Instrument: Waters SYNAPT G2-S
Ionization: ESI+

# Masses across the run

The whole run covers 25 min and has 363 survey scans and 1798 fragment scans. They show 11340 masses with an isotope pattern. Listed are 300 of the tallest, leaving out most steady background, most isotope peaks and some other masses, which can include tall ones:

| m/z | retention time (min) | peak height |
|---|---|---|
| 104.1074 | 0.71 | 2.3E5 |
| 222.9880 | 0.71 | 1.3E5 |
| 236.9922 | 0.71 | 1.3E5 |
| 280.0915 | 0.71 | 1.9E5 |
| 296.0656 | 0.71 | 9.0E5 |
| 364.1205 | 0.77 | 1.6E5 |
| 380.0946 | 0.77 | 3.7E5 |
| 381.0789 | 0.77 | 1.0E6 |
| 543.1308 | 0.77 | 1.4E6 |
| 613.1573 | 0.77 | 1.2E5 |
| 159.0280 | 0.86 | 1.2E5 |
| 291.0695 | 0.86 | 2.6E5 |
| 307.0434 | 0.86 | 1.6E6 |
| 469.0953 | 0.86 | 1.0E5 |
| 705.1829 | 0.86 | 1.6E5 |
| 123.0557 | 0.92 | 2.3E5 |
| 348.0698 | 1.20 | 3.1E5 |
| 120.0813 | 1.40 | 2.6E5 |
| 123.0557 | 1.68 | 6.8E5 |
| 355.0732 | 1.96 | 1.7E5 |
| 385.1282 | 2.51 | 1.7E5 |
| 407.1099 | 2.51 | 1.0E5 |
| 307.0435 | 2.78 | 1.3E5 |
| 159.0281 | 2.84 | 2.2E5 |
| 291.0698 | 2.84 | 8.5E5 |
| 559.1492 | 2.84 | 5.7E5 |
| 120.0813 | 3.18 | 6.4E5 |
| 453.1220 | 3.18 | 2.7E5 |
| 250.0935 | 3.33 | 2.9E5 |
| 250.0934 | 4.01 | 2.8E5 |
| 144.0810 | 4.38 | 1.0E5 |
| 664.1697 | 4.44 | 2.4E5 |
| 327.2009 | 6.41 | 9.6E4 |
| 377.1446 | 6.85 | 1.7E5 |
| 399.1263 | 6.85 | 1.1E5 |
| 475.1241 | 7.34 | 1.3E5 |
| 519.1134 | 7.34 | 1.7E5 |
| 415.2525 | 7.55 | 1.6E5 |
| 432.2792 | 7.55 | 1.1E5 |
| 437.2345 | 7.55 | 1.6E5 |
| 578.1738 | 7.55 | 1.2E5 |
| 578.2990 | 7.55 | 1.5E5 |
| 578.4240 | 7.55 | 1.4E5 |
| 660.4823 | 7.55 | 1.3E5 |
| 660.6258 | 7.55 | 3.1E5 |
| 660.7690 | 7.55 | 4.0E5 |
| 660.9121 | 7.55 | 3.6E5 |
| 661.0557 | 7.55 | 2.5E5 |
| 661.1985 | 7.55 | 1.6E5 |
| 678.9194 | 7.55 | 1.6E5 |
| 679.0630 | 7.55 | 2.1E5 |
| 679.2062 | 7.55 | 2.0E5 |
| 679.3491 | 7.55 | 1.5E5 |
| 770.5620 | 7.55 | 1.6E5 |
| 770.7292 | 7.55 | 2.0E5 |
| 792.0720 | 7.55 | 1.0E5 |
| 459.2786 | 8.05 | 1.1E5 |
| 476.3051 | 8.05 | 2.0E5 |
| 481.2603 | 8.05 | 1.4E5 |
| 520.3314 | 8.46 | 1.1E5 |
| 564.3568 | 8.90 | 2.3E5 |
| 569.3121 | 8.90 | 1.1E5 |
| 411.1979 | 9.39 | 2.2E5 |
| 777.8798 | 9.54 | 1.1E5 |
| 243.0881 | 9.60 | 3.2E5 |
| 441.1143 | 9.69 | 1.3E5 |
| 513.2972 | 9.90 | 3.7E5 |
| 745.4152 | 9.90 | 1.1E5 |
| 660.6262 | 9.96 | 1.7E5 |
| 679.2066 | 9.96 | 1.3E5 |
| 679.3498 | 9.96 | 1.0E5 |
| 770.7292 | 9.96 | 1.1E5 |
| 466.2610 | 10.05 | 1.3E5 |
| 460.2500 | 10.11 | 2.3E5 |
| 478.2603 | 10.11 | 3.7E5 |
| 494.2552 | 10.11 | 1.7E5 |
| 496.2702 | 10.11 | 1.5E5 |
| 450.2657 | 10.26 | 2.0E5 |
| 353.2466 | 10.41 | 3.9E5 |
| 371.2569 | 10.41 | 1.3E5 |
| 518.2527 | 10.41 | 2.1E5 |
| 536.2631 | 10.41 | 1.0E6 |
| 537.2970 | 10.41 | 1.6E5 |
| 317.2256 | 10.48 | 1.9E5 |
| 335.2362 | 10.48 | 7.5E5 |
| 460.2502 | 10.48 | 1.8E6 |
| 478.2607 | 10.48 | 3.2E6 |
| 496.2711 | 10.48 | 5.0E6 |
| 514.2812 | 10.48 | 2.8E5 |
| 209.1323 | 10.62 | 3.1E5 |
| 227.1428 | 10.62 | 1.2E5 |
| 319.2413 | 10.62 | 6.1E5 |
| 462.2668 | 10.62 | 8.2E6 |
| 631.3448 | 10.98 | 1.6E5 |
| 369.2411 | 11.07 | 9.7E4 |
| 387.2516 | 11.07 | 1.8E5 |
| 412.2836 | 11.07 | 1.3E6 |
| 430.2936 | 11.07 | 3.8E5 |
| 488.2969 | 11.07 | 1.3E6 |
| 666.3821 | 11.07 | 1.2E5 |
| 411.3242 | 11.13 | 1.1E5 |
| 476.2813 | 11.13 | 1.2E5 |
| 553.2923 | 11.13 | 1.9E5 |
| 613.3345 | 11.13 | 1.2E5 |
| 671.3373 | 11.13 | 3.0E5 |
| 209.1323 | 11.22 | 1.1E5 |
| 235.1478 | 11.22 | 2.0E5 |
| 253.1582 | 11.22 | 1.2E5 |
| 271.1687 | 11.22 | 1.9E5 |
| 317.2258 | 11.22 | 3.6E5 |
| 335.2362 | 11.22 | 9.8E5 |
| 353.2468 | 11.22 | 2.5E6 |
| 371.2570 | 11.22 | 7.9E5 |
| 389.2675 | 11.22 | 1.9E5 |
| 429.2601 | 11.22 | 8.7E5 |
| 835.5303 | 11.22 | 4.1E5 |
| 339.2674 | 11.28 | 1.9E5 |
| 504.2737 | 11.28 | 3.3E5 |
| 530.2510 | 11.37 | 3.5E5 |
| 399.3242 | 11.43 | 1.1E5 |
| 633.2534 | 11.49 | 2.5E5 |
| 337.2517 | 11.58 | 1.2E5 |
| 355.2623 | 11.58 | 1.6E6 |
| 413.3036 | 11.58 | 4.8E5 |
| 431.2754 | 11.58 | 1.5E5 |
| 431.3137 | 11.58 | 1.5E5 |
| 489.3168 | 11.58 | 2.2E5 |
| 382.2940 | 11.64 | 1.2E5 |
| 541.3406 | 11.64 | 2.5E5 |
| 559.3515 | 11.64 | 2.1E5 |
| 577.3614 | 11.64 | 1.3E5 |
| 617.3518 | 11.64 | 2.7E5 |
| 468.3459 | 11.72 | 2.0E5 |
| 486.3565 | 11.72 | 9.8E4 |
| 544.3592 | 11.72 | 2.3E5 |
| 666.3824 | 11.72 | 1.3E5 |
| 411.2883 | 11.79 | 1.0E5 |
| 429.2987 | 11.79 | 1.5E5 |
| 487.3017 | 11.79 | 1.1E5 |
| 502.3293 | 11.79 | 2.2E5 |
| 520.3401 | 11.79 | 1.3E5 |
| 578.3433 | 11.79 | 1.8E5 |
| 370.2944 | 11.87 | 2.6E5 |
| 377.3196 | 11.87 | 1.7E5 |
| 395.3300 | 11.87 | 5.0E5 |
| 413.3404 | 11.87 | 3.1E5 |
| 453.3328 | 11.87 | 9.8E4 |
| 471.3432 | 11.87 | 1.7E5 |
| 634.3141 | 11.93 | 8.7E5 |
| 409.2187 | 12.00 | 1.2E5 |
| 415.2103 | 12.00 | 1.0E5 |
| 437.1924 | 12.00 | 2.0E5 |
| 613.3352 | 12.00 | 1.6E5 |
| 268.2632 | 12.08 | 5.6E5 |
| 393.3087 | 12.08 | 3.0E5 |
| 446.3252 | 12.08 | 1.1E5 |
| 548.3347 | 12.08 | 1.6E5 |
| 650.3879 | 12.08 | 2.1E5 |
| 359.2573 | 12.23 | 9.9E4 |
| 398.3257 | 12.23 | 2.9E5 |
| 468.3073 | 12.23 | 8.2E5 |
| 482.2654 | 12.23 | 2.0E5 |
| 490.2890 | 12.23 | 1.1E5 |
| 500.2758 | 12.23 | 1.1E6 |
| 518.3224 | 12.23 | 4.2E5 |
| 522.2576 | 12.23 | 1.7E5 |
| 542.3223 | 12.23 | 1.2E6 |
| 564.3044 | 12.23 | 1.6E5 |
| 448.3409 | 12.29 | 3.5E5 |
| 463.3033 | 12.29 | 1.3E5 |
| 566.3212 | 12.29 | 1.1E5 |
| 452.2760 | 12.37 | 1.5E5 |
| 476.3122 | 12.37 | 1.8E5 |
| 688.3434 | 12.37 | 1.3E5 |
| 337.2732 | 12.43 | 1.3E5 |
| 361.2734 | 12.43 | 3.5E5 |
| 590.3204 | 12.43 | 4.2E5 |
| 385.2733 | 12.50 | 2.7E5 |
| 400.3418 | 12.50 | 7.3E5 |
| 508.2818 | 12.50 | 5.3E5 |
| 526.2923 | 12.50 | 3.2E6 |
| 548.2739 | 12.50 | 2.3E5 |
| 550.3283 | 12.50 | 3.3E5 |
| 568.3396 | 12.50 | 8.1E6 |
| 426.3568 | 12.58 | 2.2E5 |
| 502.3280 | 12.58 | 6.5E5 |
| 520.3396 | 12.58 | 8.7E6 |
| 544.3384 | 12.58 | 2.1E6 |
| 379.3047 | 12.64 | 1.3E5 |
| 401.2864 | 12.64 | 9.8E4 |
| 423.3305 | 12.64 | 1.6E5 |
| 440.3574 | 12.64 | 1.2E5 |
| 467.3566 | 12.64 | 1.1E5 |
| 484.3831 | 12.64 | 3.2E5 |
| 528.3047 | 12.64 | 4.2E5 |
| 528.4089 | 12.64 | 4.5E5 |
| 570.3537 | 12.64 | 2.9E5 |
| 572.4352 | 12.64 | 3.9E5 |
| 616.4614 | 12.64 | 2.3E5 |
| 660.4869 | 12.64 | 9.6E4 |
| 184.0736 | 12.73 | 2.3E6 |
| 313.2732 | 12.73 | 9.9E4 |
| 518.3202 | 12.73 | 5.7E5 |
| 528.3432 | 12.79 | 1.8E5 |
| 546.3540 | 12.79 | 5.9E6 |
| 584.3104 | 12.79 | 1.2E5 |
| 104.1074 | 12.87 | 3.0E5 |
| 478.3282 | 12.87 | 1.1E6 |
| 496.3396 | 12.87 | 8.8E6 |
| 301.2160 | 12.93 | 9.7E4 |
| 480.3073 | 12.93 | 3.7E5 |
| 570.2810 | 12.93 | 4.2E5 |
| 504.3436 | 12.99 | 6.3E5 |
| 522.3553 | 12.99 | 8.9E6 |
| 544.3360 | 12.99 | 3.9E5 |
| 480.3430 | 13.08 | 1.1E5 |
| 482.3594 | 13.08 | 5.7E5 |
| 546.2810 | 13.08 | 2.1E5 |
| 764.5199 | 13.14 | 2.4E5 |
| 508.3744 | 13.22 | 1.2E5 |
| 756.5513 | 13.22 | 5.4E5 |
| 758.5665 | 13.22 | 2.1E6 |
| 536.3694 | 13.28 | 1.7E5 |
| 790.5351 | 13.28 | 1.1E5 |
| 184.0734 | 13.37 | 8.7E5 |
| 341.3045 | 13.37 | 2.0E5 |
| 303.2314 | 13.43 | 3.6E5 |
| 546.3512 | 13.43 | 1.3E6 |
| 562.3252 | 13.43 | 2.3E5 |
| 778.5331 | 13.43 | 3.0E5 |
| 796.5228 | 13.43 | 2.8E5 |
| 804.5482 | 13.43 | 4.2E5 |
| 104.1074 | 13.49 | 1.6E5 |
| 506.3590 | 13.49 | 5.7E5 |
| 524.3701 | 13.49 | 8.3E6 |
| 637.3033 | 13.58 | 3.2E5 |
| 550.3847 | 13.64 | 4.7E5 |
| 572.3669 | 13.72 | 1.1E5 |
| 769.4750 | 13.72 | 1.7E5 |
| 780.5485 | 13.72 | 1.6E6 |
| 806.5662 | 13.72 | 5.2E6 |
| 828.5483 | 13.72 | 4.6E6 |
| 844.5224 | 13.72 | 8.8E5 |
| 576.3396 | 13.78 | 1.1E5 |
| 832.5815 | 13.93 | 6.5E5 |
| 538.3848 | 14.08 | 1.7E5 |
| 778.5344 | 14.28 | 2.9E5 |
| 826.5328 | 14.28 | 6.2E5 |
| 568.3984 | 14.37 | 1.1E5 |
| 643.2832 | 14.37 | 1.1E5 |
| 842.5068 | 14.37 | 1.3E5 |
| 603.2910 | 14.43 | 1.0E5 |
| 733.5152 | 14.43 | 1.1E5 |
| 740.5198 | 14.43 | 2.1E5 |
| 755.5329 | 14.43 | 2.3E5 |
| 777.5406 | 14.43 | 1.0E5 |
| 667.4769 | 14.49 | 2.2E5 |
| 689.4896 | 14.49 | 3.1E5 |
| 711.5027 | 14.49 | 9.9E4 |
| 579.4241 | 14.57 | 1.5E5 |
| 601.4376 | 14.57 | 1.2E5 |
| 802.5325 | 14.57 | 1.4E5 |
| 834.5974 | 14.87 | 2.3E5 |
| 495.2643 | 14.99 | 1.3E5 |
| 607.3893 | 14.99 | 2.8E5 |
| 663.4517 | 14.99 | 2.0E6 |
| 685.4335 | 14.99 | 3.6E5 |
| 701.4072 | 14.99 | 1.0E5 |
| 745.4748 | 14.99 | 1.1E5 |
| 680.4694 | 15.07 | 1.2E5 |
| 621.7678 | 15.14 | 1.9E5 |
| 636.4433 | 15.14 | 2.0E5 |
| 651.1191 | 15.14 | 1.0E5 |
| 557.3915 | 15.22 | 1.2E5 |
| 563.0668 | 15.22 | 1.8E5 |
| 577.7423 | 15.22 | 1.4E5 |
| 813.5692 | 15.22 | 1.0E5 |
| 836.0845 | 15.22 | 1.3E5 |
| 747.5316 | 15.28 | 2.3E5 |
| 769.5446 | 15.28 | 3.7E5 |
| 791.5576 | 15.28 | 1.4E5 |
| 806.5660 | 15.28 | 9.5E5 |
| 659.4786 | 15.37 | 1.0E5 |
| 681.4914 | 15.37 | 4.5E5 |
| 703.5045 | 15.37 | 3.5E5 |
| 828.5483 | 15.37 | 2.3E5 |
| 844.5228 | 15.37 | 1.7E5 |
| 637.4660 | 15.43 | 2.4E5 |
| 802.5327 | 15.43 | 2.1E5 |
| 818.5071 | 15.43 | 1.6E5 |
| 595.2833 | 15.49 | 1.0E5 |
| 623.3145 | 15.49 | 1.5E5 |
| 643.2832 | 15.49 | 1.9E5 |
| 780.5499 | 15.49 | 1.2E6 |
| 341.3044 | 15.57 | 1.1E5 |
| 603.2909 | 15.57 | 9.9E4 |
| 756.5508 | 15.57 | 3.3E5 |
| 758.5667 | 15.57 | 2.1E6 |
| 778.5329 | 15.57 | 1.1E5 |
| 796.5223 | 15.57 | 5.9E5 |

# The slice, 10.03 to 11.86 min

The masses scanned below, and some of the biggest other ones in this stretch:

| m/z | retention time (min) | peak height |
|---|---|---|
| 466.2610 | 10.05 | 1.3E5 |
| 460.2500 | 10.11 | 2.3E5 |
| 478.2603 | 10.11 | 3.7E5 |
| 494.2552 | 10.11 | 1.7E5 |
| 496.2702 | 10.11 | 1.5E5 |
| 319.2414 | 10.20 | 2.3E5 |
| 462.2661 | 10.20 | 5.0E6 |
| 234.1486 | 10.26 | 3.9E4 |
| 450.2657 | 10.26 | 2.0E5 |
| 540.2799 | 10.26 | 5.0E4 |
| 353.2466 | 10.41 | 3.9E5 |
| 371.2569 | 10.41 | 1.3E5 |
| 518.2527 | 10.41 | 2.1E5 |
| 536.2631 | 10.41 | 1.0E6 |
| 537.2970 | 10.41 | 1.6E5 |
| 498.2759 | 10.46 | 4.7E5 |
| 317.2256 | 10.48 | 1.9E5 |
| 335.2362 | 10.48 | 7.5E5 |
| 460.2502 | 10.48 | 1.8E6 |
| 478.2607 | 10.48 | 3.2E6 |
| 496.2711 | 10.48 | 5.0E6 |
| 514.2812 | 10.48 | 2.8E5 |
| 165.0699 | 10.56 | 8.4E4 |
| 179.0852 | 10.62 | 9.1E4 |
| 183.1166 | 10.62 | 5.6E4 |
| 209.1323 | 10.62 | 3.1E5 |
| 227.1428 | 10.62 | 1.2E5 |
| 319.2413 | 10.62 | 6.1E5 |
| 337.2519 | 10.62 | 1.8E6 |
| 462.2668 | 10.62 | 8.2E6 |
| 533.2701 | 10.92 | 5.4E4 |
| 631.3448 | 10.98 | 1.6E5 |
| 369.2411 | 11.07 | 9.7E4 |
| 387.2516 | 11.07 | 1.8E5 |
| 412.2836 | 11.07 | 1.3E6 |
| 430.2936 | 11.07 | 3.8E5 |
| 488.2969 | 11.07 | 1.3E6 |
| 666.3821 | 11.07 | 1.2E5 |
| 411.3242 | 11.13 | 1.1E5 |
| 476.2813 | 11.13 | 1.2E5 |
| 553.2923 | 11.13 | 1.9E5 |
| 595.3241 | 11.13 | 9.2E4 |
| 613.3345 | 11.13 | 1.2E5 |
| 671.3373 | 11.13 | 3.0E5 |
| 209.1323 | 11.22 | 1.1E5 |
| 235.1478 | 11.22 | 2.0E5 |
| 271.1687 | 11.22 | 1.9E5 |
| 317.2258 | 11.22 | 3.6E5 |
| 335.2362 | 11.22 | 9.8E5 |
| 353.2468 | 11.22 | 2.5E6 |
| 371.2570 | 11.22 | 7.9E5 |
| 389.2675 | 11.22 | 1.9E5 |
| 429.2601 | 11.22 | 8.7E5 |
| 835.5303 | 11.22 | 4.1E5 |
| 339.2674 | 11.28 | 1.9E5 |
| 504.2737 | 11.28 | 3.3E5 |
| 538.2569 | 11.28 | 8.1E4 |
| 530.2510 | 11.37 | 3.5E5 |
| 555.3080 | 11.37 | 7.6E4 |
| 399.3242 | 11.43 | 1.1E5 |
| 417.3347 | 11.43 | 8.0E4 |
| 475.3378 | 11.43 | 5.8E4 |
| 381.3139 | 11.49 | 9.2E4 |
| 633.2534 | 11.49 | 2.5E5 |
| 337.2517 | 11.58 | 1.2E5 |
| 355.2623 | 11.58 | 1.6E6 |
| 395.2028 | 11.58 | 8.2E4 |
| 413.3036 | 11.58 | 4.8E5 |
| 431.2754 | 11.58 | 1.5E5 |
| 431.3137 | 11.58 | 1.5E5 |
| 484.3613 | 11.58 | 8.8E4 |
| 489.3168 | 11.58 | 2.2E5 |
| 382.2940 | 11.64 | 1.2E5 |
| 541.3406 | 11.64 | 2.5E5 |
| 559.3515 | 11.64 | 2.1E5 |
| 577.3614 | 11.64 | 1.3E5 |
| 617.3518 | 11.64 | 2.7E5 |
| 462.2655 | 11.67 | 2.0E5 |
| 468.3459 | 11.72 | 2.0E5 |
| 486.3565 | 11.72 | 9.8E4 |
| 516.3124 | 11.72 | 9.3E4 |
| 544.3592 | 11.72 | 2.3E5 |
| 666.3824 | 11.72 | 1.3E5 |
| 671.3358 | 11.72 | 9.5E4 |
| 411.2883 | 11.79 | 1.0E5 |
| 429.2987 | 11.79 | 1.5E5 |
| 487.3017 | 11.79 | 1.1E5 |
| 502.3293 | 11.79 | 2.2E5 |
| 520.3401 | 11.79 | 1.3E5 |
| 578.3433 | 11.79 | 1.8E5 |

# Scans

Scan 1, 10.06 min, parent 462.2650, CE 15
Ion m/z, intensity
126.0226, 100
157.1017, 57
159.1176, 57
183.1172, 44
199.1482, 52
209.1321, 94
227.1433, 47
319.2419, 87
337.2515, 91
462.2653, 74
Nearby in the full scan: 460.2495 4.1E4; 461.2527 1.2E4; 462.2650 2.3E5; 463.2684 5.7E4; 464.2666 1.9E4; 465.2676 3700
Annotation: Low-mass fragments fit 159.1176 C12H15+, 157.1017 C12H13+.

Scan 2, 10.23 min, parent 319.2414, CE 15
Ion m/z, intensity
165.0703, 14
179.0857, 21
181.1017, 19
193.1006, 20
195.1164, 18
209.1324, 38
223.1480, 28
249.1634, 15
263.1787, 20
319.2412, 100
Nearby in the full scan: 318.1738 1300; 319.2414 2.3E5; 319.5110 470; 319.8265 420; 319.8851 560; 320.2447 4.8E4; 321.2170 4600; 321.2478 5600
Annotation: Ion formula probably C24H31+. This ion alone may not settle the call.
Annotated peaks: 319.2412 precursor; 249.1634 C19H21+ loss of C5H10; 223.1480 C17H19+ loss of C7H12; 209.1324 C16H17+; 181.1017 C14H13+; 179.0857 C14H11+; 165.0703 C13H9+

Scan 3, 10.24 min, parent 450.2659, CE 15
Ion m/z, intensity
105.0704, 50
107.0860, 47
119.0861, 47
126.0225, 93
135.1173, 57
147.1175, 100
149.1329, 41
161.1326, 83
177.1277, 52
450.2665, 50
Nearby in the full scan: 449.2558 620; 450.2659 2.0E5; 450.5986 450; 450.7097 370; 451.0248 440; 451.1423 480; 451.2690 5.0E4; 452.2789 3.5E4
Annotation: Ion formula C25H40NO4S+; adduct and structure open. Likely class: Steroids and steroid derivatives.
Annotated peaks: 450.2665 precursor; 177.1277 C12H17O+; 161.1326 C12H17+; 149.1329 C11H17+; 147.1175 C11H15+; 135.1173 C10H15+; 126.0225 C2H8NO3S+; 119.0861 C9H11+; 107.0860 C8H11+; 105.0704 C8H9+

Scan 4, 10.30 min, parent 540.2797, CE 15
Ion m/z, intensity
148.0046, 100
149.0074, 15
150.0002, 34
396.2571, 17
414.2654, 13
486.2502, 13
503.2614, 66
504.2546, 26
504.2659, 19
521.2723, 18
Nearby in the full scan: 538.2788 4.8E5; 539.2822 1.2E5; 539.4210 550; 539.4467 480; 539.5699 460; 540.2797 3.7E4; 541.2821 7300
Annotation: Neutral losses: 3 H2O to 486.2502.

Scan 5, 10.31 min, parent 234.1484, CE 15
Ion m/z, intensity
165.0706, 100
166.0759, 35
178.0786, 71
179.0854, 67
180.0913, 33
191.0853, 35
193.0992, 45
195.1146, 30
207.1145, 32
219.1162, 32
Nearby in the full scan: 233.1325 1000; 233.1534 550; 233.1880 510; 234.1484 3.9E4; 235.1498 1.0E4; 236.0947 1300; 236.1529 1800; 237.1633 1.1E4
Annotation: Ion formula probably C14H20NO2+. Some main peaks are unassigned, so the spectrum may be mixed.

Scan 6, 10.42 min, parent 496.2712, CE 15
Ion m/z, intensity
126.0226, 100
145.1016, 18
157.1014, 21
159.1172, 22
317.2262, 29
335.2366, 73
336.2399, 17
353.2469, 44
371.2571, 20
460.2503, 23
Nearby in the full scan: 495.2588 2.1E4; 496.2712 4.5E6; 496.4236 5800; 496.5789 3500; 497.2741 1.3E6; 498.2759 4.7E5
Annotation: C26H42NO6S+; most likely C26H41NO6S as [M+H]+. No structure assigned. Likely class: Steroids and steroid derivatives.
Annotated peaks: 335.2366 C24H31O+; 317.2262 C24H29+; 159.1172 C12H15+; 157.1014 C12H13+; 145.1016 C11H13+; 126.0226 C2H8NO3S+

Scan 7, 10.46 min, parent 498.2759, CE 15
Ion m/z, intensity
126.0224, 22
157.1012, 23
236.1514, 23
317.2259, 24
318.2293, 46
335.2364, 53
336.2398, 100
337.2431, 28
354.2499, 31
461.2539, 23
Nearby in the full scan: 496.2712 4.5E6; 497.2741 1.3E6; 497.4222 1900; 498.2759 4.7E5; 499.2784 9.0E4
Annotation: Ion formula probably C26H42NO6S+. What was isolated is the M+2 isotope of that ion.

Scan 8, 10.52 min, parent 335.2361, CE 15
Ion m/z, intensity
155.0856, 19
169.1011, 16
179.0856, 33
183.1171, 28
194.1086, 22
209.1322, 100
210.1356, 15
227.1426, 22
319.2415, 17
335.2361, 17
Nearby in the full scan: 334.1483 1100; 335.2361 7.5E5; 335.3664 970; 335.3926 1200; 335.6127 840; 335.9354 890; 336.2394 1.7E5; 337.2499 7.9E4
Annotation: Appears at about the same time as scan 6, which has this ion among its fragments, so it may be a piece formed before the scan. Without that clue: Ion formula C24H31O+; adduct and structure open.
Annotated peaks: 335.2361 precursor; 209.1322 C16H17+; 194.1086 C15H14+•; 183.1171 C14H15+; 179.0856 C14H11+; 169.1011 C13H13+; 155.0856 C12H11+

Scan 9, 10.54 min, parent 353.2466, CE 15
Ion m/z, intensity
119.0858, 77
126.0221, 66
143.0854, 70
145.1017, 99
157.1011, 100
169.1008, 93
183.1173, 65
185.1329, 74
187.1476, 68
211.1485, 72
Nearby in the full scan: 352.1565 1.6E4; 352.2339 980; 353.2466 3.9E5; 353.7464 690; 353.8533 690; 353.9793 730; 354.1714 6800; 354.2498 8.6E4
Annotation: Ion formula C24H33O2+; adduct and structure open.
Annotated peaks: 211.1485 C16H19+; 185.1329 C14H17+; 183.1173 C14H15+; 169.1008 C13H13+; 157.1011 C12H13+; 145.1017 C11H13+; 143.0854 C11H11+; 119.0858 C9H11+

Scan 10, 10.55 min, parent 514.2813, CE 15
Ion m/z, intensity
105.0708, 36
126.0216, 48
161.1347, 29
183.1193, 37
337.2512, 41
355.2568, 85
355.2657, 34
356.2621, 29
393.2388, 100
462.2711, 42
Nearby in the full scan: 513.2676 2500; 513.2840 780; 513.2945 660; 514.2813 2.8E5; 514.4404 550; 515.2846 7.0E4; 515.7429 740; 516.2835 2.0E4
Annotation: Ion formula C26H44NO7S+; adduct and structure open. This ion alone may not settle the call.

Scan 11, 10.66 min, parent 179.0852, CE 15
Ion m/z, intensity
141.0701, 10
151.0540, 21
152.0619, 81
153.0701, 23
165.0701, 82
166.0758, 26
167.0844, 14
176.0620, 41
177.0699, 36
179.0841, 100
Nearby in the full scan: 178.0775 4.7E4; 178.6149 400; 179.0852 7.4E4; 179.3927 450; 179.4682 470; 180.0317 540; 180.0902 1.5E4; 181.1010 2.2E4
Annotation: Ion formula probably C14H11+.
Annotated peaks: 179.0841 precursor; 165.0701 C13H9+ loss of CH2; 153.0701 C12H9+ loss of C2H2; 152.0619 C12H8+•; 151.0540 C12H7+ loss of C2H4; 141.0701 C11H9+ loss of C3H2

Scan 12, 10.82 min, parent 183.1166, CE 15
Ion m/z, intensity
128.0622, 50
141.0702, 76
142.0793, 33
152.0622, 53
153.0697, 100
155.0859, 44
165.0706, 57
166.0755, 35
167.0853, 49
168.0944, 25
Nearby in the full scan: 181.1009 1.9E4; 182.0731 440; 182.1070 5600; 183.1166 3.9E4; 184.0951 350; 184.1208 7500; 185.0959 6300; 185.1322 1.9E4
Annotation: Ion formula probably C14H15+. The call may need more than this one scan.
Annotated peaks: 168.0944 C13H12+•; 167.0853 C13H11+ loss of CH4; 155.0859 C12H11+ loss of C2H4; 153.0697 C12H9+ loss of C2H6; 141.0702 C11H9+ loss of C3H6; 128.0622 C10H8+•

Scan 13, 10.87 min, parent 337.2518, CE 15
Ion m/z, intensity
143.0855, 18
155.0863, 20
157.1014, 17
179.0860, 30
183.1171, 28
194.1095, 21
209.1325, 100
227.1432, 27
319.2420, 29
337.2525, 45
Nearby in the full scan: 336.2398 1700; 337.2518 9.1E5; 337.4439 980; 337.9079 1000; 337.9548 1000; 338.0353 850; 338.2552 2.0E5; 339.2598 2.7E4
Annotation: Likely calcium adduct ion: CaC18H37N2O+.

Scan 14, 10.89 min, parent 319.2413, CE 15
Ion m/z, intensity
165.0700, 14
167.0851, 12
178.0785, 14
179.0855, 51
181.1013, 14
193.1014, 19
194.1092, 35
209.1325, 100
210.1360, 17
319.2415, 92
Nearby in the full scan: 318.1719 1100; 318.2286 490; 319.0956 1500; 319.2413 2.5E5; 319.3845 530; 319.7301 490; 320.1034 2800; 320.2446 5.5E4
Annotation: Ranked ion formulas (unconfirmed): C24H31+ 0.86. Under C24H31+: assigned ions: 209.1325 C16H17+, 193.1014 C15H13+, 181.1013 C14H13+, 179.0855 C14H11+, 167.0851 C13H11+, 165.0700 C13H9+.

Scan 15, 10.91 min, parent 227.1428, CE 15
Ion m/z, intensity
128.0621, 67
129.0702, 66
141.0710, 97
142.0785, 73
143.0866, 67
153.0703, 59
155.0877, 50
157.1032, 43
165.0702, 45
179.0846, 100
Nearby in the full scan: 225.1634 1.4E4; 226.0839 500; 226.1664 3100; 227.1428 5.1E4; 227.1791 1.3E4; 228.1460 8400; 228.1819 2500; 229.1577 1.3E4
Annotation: Ion formula probably C16H19O+. The call may need more than this one scan.

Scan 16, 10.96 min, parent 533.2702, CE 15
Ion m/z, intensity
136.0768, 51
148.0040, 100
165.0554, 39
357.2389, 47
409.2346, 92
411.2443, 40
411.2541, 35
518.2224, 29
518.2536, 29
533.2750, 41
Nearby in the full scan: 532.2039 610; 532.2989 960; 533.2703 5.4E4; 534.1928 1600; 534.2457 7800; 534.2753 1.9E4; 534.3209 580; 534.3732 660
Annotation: Low-mass fragments fit 136.0768 C8H10NO+. Possible markers: 136.0768 (tyrosine immonium).

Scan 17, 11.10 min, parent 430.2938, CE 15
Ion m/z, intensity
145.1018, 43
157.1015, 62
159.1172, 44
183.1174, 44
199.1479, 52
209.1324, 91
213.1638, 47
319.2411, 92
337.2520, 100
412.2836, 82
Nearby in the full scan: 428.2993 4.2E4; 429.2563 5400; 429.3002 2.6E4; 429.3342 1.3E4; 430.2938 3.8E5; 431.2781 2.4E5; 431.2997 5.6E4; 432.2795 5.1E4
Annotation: [M+H-2H2O]+ of C26H43NO6: glycocholic acid, CC(CCC(=O)NCC(=O)O)C1CCC2C3C(O)CC4CC(O)CCC4(C)C3CC(O)C12C, or an isomer much like it. Likely class: Steroids and steroid derivatives.
Structure candidates for C26H43NO6 [M+H-2H2O]+, most likely first: glycocholic acid, CC(CCC(=O)NCC(=O)O)C1CCC2C3C(O)CC4CC(O)CCC4(C)C3CC(O)C12C 42%; other 58%
Annotated peaks: 337.2520 C24H33O+ loss of C2H7NO3; 213.1638 C16H21+; 209.1324 C16H17+; 199.1479 C15H19+; 183.1174 C14H15+; 159.1172 C12H15+; 157.1015 C12H13+; 145.1018 C11H13+

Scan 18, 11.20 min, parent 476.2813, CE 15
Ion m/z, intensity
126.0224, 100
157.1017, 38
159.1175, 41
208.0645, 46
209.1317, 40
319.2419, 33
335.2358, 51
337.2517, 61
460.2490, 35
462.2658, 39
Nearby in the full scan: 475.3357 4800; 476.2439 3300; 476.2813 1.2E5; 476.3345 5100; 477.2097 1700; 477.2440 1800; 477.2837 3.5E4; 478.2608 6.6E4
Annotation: Ion formula probably C27H42NO4S+.
Annotated peaks: 319.2419 C24H31+; 208.0645 C7H14NO4S+; 159.1175 C12H15+; 157.1017 C12H13+; 126.0224 C2H8NO3S+

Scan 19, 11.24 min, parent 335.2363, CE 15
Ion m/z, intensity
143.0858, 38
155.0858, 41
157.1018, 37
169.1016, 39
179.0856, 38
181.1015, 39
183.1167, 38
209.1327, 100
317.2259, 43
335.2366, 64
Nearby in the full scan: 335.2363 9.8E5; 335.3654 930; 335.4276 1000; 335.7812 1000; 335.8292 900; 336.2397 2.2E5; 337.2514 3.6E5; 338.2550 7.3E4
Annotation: Ion formula C24H31O+; adduct and structure open.
Annotated peaks: 335.2366 precursor; 317.2259 C24H29+ loss of H2O; 209.1327 C16H17+; 183.1167 C14H15+; 181.1015 C14H13+; 179.0856 C14H11+; 169.1016 C13H13+; 157.1018 C12H13+; 155.0858 C12H11+; 143.0858 C11H11+

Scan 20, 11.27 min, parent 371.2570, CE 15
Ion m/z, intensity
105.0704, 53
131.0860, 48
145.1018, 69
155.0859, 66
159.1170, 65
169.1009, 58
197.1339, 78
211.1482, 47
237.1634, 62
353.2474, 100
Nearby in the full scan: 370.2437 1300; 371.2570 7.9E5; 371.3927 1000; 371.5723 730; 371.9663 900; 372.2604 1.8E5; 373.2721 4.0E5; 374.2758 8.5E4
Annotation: Ion formula C24H35O3+; adduct and structure open. Likely class: Steroids and steroid derivatives.
Annotated peaks: 353.2474 C24H33O2+ loss of H2O; 237.1634 C18H21+; 211.1482 C16H19+; 197.1339 C15H17+; 169.1009 C13H13+; 159.1170 C12H15+; 155.0859 C12H11+; 145.1018 C11H13+; 131.0860 C10H11+; 105.0704 C8H9+

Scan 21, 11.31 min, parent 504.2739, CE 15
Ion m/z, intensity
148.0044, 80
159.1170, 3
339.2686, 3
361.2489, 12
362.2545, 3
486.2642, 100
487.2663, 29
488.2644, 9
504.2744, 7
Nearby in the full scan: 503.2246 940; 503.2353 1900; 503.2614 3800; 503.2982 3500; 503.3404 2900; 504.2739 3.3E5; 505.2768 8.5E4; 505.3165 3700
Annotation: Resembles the [M+Na]+ spectrum of (((3a,23R)-3,23-dihydroxy-24-oxocholan-24-yl)amino)ethanesulfonic acid (CC(CC(O)C(=O)NCCS(=O)(=O)O)C1CCC2C3CCC4CC(O)CCC4(C)C3CCC12C, m/z 522.2860); the precursor differs by -H2O. (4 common, 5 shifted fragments) That gives C26H43NNaO5S+.
Annotated peaks: 504.2744 precursor; 486.2642 C26H41NNaO4S+ loss of H2O; 148.0044 C2H7NNaO3S+

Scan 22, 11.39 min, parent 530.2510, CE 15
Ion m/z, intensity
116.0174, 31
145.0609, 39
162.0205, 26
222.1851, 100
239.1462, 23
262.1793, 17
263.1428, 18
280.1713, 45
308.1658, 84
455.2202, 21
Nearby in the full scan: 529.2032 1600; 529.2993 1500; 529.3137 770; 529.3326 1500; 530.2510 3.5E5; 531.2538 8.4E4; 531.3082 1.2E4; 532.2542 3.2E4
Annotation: Low-mass fragments fit 145.0609 C5H9N2O3+.

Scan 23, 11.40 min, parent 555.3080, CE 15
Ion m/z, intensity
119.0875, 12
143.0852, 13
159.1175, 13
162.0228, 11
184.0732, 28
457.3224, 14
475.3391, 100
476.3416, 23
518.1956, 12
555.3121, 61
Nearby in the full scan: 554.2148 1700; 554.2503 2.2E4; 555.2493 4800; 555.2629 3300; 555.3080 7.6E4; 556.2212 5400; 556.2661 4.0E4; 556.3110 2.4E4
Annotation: Low-mass fragments fit 159.1175 C12H15+, 143.0852 C11H11+.

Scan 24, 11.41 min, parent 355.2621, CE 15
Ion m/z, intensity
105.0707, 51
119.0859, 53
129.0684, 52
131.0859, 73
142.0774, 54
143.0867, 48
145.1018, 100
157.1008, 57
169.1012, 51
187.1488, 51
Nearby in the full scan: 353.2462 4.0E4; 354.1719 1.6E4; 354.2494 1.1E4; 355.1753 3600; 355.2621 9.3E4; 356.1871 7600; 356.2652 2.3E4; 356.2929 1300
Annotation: Ion formula probably C24H35O2+.
Annotated peaks: 187.1488 C14H19+; 169.1012 C13H13+; 157.1008 C12H13+; 145.1018 C11H13+; 143.0867 C11H11+; 142.0774 C11H10+•; 131.0859 C10H11+; 119.0859 C9H11+; 105.0707 C8H9+

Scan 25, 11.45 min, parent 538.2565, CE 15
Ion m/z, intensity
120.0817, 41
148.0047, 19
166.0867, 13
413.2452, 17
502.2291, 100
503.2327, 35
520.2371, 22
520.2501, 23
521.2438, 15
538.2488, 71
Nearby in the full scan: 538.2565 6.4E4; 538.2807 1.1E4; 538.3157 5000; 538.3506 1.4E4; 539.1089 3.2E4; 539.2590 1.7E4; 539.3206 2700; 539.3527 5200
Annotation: Neutral losses: H2O to 520.2501. Low-mass fragments fit 120.0817 C8H10N+. Possible markers: 120.0817 (phenylalanine immonium).

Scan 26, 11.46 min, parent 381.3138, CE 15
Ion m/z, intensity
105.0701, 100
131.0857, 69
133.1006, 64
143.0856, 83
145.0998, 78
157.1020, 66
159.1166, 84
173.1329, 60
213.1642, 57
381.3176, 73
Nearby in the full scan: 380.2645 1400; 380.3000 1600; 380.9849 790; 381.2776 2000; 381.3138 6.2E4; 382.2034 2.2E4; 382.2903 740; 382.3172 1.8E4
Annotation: Ranked ion formulas (unconfirmed): C27H41O+ 0.90. Under C27H41O+: fragments: 213.1642 C16H21+, 173.1329 C13H17+, 159.1166 C12H15+, 157.1020 C12H13+, 143.0856 C11H11+, 131.0857 C10H11+, 105.0701 C8H9+.

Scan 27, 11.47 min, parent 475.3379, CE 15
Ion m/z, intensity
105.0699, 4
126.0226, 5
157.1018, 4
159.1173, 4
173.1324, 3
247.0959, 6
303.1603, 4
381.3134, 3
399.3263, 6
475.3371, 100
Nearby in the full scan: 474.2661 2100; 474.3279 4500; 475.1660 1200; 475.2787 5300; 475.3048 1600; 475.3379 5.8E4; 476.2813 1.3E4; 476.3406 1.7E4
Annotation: Low-mass fragments fit 173.1324 C13H17+, 159.1173 C12H15+, 157.1018 C12H13+, 105.0699 C8H9+.

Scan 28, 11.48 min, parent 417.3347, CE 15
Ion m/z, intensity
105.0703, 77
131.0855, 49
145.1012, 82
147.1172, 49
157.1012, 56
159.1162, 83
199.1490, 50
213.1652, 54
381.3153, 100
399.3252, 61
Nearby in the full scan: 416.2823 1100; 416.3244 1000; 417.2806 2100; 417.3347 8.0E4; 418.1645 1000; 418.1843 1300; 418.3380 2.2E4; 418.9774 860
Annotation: C27H45O3+; most likely C27H48O5 as [M+H-2H2O]+. No structure assigned. Likely class: Steroids and steroid derivatives.
Structure candidates for C27H48O5 [M+H-2H2O]+, most likely first: CC(CO)CC(O)CC(C)C1CCC2C3C(O)CC4CC(O)CCC4(C)C3CC(O)C12C 6%; Latimerol, CC(CCCC(CO)CO)C1CCC2C3C(O)CC4CC(O)CCC4(C)C3CC(O)C12C 5%; 5beta-Bufol, CC(CCCC(C)(O)CO)C1CCC2C3C(O)CC4CC(O)CCC4(C)C3CC(O)C12C 4%; other 85%
Annotated peaks: 399.3252 C27H43O2+ loss of H2O; 381.3153 C27H41O+ loss of 2 H2O; 213.1652 C16H21+; 199.1490 C15H19+; 157.1012 C12H13+; 147.1172 C11H15+; 145.1012 C11H13+; 131.0855 C10H11+; 105.0703 C8H9+

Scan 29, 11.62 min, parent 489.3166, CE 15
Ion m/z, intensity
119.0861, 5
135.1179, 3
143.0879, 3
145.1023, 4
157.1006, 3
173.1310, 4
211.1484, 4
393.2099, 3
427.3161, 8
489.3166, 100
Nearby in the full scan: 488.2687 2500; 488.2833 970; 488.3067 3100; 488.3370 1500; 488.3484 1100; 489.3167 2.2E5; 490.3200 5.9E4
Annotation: Low-mass fragments fit 145.1023 C11H13+, 135.1179 C10H15+, 119.0861 C9H11+.

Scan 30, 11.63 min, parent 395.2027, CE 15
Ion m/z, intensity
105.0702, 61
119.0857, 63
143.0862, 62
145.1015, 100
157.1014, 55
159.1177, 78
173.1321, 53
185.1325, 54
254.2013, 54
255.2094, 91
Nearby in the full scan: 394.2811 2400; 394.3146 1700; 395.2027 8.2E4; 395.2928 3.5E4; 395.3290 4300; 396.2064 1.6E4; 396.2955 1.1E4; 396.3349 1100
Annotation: Low-mass fragments fit 159.1177 C12H15+, 157.1014 C12H13+, 145.1015 C11H13+, 143.0862 C11H11+, 119.0857 C9H11+, 105.0702 C8H9+. Ranked ion formulas (unconfirmed): C19H32NaO7+ 0.22.

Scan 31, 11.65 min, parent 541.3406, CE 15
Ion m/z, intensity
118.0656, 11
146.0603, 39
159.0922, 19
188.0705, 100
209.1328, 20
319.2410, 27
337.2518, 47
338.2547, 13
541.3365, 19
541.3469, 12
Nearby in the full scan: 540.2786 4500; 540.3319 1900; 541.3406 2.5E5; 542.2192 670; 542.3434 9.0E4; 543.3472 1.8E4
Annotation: Ion formula C35H45N2O3+; adduct and structure open. This ion alone may not settle the call.
Annotated peaks: 541.3469 precursor; 209.1328 C16H17+; 188.0705 C11H10NO2+; 159.0922 C10H11N2+; 146.0603 C9H8NO+; 118.0656 C8H8N+

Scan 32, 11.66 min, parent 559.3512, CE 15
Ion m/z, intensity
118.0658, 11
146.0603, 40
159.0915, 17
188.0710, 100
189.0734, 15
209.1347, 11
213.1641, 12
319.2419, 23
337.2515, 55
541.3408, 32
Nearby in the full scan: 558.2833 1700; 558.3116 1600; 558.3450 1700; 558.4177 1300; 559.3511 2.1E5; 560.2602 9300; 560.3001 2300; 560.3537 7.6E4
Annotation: [M+H-2H2O]+ of C35H50N2O6; probably Trp-CA, CC(CCC(=O)NC(Cc1c[nH]c2ccccc12)C(=O)O)C1CCC2C3C(O)CC4CC(O)CCC4(C)C3CC(O)C12C or a near isomer. Likely class: Steroids and steroid derivatives.
Structure candidates for C35H50N2O6 [M+H-2H2O]+, most likely first: Trp-CA, CC(CCC(=O)NC(Cc1c[nH]c2ccccc12)C(=O)O)C1CCC2C3C(O)CC4CC(O)CCC4(C)C3CC(O)C12C 49%; CC(CCC(=O)n1cc(CC(N)C(=O)O)c2ccccc21)C1CCC2C3C(O)CC4CC(O)CCC4(C)C3CC(O)C12C 4%; other 47%
Annotated peaks: 319.2419 C24H31+; 213.1641 C16H21+; 188.0710 C11H10NO2+; 159.0915 C10H11N2+; 146.0603 C9H8NO+; 118.0658 C8H8N+

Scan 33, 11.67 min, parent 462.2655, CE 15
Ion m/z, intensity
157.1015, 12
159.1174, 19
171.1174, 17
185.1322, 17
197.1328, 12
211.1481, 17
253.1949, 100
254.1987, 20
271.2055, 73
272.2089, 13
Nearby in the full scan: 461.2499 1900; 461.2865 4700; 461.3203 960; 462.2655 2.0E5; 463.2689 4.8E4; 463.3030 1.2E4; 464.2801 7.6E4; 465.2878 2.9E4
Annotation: Level 3: related to the [M+H-2H2O]+ ion of (((3a,7a,12a)-3,7,12-trihydroxy-24-oxocholan-22-en-24-yl)amino)ethanesulfonic acid, CC(C=CC(=O)NCCS(=O)(=O)O)C1CCC2C3C(O)CC4CC(O)CCC4(C)C3CC(O)C12C, with -O (-15.9949 Da). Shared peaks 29, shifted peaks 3. Ion formula C26H40NO4S+. Treat the relationship as a lead only.
Annotated peaks: 271.2055 C19H27O+; 253.1949 C19H25+; 211.1481 C16H19+; 197.1328 C15H17+; 185.1322 C14H17+; 171.1174 C13H15+; 159.1174 C12H15+; 157.1015 C12H13+

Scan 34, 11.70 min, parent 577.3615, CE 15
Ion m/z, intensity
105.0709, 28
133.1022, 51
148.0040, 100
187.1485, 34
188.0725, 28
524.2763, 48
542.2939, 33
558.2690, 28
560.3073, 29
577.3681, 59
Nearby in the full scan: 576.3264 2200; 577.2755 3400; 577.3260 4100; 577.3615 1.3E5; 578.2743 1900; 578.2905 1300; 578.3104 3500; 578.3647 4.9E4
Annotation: Ion formula probably C35H49N2O5+. This ion alone may not settle the call.

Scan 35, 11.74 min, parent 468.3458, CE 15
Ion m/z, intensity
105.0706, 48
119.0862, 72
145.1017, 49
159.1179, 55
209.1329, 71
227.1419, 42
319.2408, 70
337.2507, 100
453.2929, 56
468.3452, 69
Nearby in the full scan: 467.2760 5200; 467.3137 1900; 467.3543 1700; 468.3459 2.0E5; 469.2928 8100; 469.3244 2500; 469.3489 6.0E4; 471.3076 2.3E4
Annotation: Low-mass fragments fit 159.1179 C12H15+, 145.1017 C11H13+, 119.0862 C9H11+, 105.0706 C8H9+.

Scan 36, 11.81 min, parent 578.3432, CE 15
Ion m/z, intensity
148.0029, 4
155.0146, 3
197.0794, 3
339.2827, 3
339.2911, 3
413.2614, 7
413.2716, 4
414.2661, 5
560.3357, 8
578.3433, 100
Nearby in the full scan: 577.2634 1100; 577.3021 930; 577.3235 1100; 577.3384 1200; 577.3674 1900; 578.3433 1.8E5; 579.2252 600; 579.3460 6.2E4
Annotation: Neutral losses: H2O to 560.3357.

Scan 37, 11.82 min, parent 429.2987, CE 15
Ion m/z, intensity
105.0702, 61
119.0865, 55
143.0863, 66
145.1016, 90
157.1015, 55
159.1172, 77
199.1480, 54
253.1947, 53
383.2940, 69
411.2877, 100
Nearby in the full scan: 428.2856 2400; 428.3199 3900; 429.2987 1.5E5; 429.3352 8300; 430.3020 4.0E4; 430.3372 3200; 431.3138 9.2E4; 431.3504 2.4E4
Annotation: Ion formula C27H41O4+; adduct and structure open. Likely class: Steroids and steroid derivatives.
Annotated peaks: 383.2940 C26H39O2+ loss of CH2O2; 253.1947 C19H25+; 199.1480 C15H19+; 159.1172 C12H15+; 157.1015 C12H13+; 145.1016 C11H13+; 143.0863 C11H11+; 119.0865 C9H11+; 105.0702 C8H9+

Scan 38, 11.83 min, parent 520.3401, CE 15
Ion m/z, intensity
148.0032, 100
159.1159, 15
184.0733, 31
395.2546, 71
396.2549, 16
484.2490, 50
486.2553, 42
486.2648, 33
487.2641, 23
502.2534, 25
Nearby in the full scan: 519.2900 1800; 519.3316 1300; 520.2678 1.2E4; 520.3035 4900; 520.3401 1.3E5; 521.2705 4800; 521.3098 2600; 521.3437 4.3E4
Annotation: Not annotated.

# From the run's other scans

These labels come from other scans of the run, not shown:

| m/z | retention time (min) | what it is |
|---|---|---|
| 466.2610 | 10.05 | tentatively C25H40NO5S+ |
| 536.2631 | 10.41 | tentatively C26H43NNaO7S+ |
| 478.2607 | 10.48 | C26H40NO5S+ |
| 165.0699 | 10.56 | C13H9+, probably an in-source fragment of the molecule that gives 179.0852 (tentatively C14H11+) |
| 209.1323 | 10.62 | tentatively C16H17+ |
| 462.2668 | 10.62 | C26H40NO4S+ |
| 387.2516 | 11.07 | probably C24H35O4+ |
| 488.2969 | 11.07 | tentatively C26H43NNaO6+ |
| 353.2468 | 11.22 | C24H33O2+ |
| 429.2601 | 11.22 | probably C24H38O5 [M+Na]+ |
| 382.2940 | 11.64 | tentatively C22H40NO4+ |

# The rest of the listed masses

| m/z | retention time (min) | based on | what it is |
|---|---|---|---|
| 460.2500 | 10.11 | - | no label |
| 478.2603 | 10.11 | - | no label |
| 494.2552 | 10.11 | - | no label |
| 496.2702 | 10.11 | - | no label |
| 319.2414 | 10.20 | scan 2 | tentatively C24H31+ |
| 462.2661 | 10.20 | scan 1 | no label |
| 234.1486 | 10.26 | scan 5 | tentatively C14H20NO2+ (the spectrum may be mixed) |
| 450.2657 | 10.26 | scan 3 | C25H40NO4S+ |
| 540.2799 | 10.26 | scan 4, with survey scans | probably an isotope peak of 538.2781 |
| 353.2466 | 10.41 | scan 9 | C24H33O2+ |
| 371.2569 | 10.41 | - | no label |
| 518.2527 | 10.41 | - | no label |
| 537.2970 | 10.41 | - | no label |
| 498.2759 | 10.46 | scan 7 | perhaps an isotope peak of C26H42NO6S+ |
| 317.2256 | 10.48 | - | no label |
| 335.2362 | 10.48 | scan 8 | C24H31O+ |
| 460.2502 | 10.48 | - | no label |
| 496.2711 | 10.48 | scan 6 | probably C26H41NO6S [M+H]+ |
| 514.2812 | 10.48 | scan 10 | probably C26H44NO7S+ |
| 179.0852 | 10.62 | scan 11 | tentatively C14H11+ |
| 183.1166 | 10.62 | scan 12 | tentatively C14H15+ |
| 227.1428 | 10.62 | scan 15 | tentatively C16H19O+ |
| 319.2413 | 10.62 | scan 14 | no label |
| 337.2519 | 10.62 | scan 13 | probably a calcium adduct ion |
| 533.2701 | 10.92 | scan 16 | no label |
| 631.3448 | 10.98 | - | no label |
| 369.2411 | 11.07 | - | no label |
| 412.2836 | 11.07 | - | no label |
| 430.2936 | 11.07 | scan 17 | glycocholic acid or an isomer, C26H43NO6 [M+H-2H2O]+ |
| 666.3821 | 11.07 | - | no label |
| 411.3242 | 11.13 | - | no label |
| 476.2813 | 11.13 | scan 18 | tentatively C27H42NO4S+ |
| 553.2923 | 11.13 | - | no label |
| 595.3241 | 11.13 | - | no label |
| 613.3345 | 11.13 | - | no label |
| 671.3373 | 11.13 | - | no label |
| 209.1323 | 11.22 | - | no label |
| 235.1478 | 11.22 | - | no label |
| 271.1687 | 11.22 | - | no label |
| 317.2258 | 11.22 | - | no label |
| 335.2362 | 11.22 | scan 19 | C24H31O+ |
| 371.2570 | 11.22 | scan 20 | C24H35O3+ |
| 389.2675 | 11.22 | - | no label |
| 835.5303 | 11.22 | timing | probably [2M+Na]+ of the molecule that gives 429.2601 (C24H38O5) |
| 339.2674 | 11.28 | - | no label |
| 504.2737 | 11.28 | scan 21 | C26H43NNaO5S+ |
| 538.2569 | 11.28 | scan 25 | no label |
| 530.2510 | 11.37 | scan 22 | no label |
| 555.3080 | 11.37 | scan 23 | no label |
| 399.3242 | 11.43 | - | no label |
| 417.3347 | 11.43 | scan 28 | probably C27H48O5 [M+H-2H2O]+ |
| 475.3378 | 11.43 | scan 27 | no label |
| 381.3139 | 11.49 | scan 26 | no label |
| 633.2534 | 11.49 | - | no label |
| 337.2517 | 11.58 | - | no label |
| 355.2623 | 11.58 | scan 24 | tentatively C24H35O2+ |
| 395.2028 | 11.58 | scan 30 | no label |
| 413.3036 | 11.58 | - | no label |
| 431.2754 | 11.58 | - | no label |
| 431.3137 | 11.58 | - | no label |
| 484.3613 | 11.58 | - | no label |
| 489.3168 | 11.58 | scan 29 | no label |
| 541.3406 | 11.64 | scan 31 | probably C35H45N2O3+ |
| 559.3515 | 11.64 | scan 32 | likely Trp-CA or an isomer, C35H50N2O6 [M+H-2H2O]+ |
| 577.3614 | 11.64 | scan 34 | tentatively C35H49N2O5+ |
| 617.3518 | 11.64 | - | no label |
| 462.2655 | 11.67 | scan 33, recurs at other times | C26H40NO4S+ (perhaps background, or a peak's tail) |
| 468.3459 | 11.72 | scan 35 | no label |
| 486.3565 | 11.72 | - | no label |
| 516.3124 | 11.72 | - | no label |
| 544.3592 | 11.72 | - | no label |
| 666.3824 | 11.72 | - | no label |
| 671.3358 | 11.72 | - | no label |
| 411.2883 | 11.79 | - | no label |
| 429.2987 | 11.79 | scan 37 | C27H41O4+ |
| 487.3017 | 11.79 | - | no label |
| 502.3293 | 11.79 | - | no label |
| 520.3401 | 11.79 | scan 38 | no label |
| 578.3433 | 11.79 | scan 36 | no label |

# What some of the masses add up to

- At 11.22 min, 2 masses probably come from one molecule, C24H38O5: 429.2601 [M+Na]+ and 835.5303 [2M+Na]+.